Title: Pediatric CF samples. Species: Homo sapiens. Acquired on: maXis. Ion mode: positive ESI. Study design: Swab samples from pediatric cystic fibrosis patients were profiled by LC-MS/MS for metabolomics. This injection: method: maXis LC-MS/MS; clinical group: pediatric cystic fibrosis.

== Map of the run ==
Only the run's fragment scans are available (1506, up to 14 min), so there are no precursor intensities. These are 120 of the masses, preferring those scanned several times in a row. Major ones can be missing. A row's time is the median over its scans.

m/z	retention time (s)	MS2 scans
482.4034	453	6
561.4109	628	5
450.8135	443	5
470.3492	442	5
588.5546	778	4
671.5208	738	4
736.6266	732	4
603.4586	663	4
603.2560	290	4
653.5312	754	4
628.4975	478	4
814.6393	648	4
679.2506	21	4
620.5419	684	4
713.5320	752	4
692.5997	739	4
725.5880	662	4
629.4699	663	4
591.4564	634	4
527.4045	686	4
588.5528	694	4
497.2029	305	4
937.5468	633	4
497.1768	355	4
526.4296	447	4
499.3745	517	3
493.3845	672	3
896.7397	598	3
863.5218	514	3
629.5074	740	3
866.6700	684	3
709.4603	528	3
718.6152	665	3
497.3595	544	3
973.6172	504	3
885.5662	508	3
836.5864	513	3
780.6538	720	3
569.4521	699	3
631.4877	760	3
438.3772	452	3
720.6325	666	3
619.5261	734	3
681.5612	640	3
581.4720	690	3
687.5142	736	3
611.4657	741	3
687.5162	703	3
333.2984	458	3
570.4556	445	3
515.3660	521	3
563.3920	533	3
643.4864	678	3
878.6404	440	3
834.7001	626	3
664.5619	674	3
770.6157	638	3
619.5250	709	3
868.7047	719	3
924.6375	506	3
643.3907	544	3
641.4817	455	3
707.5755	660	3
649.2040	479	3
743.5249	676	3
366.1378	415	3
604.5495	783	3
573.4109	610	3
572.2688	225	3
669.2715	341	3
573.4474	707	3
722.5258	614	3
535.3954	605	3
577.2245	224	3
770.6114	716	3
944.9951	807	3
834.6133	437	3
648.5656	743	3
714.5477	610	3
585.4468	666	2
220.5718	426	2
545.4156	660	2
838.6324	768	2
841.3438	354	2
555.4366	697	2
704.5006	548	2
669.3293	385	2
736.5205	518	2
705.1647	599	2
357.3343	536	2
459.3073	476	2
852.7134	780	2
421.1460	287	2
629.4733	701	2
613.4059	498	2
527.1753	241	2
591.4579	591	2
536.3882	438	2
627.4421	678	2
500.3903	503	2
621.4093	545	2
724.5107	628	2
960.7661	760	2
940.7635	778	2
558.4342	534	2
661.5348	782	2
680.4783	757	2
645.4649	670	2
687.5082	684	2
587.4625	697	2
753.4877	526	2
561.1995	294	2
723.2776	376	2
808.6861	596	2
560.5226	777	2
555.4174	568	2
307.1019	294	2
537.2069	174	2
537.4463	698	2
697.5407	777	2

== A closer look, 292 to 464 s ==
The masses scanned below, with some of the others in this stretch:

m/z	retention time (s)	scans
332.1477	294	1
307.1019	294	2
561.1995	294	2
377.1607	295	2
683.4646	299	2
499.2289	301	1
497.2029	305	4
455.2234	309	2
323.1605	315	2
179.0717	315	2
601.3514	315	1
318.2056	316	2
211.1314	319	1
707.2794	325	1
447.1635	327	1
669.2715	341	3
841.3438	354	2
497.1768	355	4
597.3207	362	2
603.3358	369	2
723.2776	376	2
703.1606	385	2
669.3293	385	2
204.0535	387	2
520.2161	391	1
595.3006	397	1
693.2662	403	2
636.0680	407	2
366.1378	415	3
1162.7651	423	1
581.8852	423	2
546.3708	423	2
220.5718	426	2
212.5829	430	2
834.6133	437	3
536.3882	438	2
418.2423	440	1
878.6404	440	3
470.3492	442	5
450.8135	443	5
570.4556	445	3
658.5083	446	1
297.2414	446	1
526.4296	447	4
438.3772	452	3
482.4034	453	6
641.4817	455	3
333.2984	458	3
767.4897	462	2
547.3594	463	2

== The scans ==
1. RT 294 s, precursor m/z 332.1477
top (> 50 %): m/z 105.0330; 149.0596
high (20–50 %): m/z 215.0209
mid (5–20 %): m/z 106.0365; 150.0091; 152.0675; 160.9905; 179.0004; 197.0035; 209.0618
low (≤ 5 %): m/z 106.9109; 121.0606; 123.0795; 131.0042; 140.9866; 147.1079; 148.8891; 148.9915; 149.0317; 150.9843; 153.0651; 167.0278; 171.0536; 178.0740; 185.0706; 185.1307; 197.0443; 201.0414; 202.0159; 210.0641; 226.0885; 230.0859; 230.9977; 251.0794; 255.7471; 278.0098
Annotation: Ion formula C18H22NO5+; adduct and structure open. Estimated probability 1.00. Class: Benzene and substituted derivatives.
Assigned peaks: 149.0596 C9H9O2+; 123.0795 C8H11O+; 105.0330 C7H5O+

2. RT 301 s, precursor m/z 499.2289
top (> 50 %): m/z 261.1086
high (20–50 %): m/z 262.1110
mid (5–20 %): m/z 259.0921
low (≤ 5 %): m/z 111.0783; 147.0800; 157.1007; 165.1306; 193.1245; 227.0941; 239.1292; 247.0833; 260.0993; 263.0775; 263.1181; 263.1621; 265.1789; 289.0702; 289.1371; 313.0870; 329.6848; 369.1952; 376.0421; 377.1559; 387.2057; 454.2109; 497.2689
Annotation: Ion formula C26H36NaO8+; adduct and structure open. Estimated probability 0.94.
Assigned peaks: 261.1086 C13H18NaO4+; 259.0921 C13H16NaO4+

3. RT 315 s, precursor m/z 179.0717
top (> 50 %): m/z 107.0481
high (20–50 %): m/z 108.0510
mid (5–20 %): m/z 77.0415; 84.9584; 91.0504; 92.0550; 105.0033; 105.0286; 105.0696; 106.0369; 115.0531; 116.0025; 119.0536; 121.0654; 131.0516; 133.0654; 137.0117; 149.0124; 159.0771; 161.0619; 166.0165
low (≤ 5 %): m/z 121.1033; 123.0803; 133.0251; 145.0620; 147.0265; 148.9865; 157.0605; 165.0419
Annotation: Precursor loses CH2O2 to 133.0654. Small ions: 105.0696 C8H9+.

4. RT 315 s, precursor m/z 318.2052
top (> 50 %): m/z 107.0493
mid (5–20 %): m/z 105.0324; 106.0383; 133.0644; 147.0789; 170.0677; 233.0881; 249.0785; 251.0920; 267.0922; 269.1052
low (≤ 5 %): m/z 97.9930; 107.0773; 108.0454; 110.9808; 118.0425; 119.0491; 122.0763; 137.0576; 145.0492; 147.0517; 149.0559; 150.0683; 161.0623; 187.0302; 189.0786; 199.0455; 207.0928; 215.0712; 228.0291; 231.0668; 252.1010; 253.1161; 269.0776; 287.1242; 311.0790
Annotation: Ion formula C19H28NO3+; adduct and structure open. Estimated probability 0.97.
Assigned peaks: 133.0644 C9H9O+; 107.0493 C7H7O+; 105.0324 C7H5O+

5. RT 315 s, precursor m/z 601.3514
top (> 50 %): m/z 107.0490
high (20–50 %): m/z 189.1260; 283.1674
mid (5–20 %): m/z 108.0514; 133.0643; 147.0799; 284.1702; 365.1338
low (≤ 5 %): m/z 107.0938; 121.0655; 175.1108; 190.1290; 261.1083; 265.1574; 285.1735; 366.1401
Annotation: Tentative composition C38H49O6+. Estimated probability 0.80.
Assigned peaks: 283.1674 C19H23O2+; 189.1260 C13H17O+; 147.0799 C10H11O+; 133.0643 C9H9O+; 107.0490 C7H7O+

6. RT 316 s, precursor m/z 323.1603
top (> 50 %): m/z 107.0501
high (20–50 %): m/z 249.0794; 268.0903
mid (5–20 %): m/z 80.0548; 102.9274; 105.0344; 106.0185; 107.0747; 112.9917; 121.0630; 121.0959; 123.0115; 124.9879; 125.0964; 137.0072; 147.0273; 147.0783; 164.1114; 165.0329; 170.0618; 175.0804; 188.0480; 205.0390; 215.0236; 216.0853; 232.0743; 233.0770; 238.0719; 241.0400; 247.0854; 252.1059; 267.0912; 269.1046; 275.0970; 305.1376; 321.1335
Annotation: Tentative composition C19H24NaO3+. Another ion of the same compound would help confirm this. Much of the strong signal is not assigned to this ion.

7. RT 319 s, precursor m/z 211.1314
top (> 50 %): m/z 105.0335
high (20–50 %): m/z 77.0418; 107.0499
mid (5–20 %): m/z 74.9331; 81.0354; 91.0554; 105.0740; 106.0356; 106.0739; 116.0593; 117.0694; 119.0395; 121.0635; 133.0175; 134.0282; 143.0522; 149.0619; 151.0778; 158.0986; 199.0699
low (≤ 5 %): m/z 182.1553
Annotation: Ion formula C12H19O3+; adduct and structure open. This scan alone may not settle the call. Estimated probability 0.94.
Assigned peaks: 121.0635 C8H9O+; 117.0694 C9H9+; 105.0335 C7H5O+

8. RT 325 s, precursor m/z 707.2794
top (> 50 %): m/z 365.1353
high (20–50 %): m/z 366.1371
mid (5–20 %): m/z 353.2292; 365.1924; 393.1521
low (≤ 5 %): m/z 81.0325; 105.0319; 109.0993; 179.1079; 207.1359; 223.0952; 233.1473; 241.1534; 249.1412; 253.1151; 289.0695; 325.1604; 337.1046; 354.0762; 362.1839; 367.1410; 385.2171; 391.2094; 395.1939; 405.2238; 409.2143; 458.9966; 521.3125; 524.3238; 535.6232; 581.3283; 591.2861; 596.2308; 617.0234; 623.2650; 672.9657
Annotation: [2M+Na]+ of C20H22O5; a weak lead is Di(propylene glycol) dibenzoate, CC(COCC(C)OC(=O)c1ccccc1)OC(=O)c1ccccc1 or something close to it. Another ion of the same compound would help confirm this. Estimated probability 0.51.
Assigned peaks: 365.1924 C18H30NaO6+; 365.1353 C20H22NaO5+; 223.0952 C12H15O4+

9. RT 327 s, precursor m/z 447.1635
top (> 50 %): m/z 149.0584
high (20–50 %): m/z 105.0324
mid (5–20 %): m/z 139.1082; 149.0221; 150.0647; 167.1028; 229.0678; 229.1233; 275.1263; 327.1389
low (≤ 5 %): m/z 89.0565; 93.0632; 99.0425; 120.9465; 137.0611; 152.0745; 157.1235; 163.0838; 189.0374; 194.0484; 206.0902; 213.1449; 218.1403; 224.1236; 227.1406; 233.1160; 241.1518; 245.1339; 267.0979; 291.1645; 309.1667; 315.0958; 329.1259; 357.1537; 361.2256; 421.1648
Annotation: Ion formula C23H27O9+; adduct and structure open. Another ion of the same compound would help confirm this. Estimated probability 0.92.
Assigned peaks: 275.1263 C16H19O4+; 149.0584 C9H9O2+; 149.0221 C8H5O3+; 105.0324 C7H5O+

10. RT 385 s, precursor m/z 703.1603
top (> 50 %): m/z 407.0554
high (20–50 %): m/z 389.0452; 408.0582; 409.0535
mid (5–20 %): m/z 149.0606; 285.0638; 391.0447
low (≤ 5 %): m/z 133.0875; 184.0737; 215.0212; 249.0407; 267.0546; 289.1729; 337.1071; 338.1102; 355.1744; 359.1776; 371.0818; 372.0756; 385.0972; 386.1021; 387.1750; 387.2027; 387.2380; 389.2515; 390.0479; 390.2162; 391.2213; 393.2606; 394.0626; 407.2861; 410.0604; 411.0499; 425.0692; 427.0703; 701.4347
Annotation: Formula only (level 4): ion C28H32FN2O18+; adduct uncertain.
Assigned peaks: 149.0606 C6H10FO3+

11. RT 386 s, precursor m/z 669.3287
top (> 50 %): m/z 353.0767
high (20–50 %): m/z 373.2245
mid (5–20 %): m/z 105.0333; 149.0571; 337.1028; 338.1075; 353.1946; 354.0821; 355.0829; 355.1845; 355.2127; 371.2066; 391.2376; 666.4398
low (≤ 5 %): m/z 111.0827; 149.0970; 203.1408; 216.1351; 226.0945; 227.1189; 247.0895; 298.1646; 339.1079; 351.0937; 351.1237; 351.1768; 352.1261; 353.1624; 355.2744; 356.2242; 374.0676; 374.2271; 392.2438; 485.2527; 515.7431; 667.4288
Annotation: C36H42FN8O4+ fits the precursor's mass; [M+H]+ of C36H41FN8O4. Structure not assigned.
Assigned peaks: 338.1075 C22H13FN3+

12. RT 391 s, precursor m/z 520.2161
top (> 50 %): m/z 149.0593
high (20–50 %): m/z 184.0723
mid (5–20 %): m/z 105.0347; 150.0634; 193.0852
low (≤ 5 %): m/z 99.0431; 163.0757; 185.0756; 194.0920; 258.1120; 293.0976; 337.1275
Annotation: C26H34NO10+; most likely C26H30O10 as [M+NH4]+. No structure assigned. Estimated probability 0.97. Class: Benzene and substituted derivatives.
Assigned peaks: 337.1275 C17H21O7+; 193.0852 C11H13O3+; 149.0593 C9H9O2+
Possible structures for C26H30O10 [M+NH4]+ (probability): O=C(CCC(=O)OCCOCCOC(=O)c1ccccc1)OCCOCCOC(=O)c1ccccc1 (in silico), p=0.23; not listed, p=0.77

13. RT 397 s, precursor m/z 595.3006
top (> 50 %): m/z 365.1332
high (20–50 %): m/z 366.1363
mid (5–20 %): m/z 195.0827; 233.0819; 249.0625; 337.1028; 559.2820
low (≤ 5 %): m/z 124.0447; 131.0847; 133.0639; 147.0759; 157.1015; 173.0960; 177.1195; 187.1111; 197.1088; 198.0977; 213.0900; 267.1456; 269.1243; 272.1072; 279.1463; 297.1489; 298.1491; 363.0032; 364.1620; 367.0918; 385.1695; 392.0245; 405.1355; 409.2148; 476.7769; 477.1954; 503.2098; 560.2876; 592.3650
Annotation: Tentative composition C38H43O6+. This scan alone may not settle the call. Much of the strong signal is not assigned to this ion.

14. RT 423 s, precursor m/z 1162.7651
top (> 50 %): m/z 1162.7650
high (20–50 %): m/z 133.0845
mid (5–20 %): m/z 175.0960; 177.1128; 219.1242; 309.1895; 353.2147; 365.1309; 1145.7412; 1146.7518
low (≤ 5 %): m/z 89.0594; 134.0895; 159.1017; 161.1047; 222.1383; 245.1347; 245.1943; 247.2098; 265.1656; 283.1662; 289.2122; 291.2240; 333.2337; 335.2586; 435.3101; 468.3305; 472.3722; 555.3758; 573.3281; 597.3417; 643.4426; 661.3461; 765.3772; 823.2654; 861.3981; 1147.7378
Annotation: Precursor loses NH3 to 1145.7412. Small ions: 159.1017 C8H15O3+, 89.0594 C4H9O2+.

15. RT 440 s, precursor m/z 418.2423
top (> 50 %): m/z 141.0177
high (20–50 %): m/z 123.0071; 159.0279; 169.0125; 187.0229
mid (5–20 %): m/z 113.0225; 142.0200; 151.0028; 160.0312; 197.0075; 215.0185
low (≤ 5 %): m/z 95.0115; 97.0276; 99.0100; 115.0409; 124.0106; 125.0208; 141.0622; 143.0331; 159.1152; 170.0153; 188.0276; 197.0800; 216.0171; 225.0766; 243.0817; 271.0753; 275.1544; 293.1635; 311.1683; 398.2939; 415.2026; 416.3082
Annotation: C20H36NO8+; most likely C20H32O8 as [M+NH4]+. No structure assigned. Estimated probability 0.99. Class: Carboxylic acids and derivatives.
Assigned peaks: 215.0185 C8H7O7+; 197.0075 C8H5O6+; 187.0229 C7H7O6+; 169.0125 C7H5O5+; 159.0279 C6H7O5+; 141.0177 C6H5O4+; 113.0225 C5H5O3+

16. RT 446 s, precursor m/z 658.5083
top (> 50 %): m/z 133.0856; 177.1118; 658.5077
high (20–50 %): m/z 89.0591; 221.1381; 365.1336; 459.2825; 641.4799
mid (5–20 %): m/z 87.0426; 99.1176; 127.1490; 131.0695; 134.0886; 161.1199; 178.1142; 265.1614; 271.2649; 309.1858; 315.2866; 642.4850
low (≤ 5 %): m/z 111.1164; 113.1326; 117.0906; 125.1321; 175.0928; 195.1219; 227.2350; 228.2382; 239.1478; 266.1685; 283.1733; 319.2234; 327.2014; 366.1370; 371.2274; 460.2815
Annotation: C33H72NO11+; most likely C33H68O11 as [M+NH4]+. No structure assigned. Estimated probability 0.92. Class: Organooxygen compounds.
Assigned peaks: 658.5077 C33H72NO11+ precursor; 641.4799 C33H69O11+; 371.2274 C16H35O9+; 327.2014 C14H31O8+; 221.1381 C10H21O5+; 177.1118 C8H17O4+; 133.0856 C6H13O3+; 131.0695 C6H11O3+; 125.1321 C9H17+; 113.1326 C8H17+; 89.0591 C4H9O2+
Possible structures for C33H68O11 [M+NH4]+ (probability): C13-Alcohol-10-ethoxylate, CCCCCCCCCCCCCOCCOCCOCCOCCOCCOCCOCCOCCOCCOCCO, p=0.18; CC(C)CCCCCCCCCCOCCOCCOCCOCCOCCOCCOCCOCCOCCOCCO, p=0.07; not listed, p=0.75

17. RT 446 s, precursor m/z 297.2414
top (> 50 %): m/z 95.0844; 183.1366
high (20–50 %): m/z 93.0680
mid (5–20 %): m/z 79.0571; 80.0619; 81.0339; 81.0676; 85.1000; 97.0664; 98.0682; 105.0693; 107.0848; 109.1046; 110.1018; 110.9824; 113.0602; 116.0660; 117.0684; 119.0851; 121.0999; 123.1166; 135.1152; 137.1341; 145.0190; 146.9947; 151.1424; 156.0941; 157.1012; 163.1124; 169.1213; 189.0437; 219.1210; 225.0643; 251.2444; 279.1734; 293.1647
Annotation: Ion formula C18H33O3+; adduct and structure open. Estimated probability 0.98.
Assigned peaks: 183.1366 C11H19O2+; 169.1213 C10H17O2+; 157.1012 C12H13+; 123.1166 C9H15+; 121.0999 C9H13+; 119.0851 C9H11+; 113.0602 C6H9O2+; 107.0848 C8H11+; 105.0693 C8H9+; 95.0844 C7H11+; 85.1000 C6H13+; 81.0339 C5H5O+

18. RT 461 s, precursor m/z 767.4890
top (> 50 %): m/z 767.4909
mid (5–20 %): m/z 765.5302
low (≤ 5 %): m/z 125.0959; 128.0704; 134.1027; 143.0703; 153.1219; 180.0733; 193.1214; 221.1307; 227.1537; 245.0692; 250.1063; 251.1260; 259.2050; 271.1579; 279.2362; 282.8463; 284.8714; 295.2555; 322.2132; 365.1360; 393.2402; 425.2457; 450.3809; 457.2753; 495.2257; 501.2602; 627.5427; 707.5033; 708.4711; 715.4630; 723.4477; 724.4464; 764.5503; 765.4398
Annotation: Small ions: 143.0703 C7H11O3+, 128.0704 C6H10NO2+, 125.0959 C8H13O+.

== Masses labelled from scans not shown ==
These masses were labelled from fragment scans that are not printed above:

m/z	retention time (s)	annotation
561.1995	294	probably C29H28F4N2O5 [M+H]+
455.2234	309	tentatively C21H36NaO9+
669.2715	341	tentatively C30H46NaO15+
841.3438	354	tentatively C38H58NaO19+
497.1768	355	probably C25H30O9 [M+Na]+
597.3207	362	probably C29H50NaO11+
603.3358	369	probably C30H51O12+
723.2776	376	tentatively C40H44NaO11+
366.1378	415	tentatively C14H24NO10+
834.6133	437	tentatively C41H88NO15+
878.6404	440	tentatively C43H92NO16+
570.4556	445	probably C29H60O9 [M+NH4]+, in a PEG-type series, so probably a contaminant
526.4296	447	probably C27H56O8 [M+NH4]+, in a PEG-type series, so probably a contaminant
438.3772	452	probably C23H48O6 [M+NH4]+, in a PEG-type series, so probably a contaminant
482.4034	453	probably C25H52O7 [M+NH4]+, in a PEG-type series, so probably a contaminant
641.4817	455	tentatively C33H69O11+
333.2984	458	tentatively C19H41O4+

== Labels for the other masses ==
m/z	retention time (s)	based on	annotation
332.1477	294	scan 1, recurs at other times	C18H22NO5+ (perhaps background, or a peak's tail)
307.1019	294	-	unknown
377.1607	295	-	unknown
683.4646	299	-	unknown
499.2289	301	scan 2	C26H36NaO8+
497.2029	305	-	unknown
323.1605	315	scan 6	tentatively C19H24NaO3+ (the spectrum may be mixed)
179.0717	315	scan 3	unknown
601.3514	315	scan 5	tentatively C38H49O6+
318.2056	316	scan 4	C19H28NO3+
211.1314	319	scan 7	probably C12H19O3+
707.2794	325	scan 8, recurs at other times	tentatively Di(propylene glycol) dibenzoate or an isomer, C20H22O5 [2M+Na]+, usually a lab contaminant (perhaps background, or a peak's tail)
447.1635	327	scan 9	probably C23H27O9+
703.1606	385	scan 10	C28H32FN2O18+
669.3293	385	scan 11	probably C36H41FN8O4 [M+H]+
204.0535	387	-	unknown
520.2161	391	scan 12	probably C26H30O10 [M+NH4]+
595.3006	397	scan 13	tentatively C38H43O6+ (the spectrum may be mixed)
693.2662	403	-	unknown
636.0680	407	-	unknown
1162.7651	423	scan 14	unknown
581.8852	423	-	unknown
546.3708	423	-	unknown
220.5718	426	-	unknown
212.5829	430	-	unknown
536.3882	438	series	likely a PEG-type polymer or detergent, one of a series with steps of C2H4O
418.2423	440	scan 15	probably C20H32O8 [M+NH4]+
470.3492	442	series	likely a PEG-type polymer or detergent, one of a series with steps of C2H4O
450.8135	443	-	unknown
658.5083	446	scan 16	probably C33H68O11 [M+NH4]+, in a PEG-type series, so probably a contaminant
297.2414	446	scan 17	C18H33O3+
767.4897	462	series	likely a PEG-type polymer or detergent, one of a series with steps of C2H4O
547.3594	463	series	likely a PEG-type polymer or detergent, one of a series with steps of C2H4O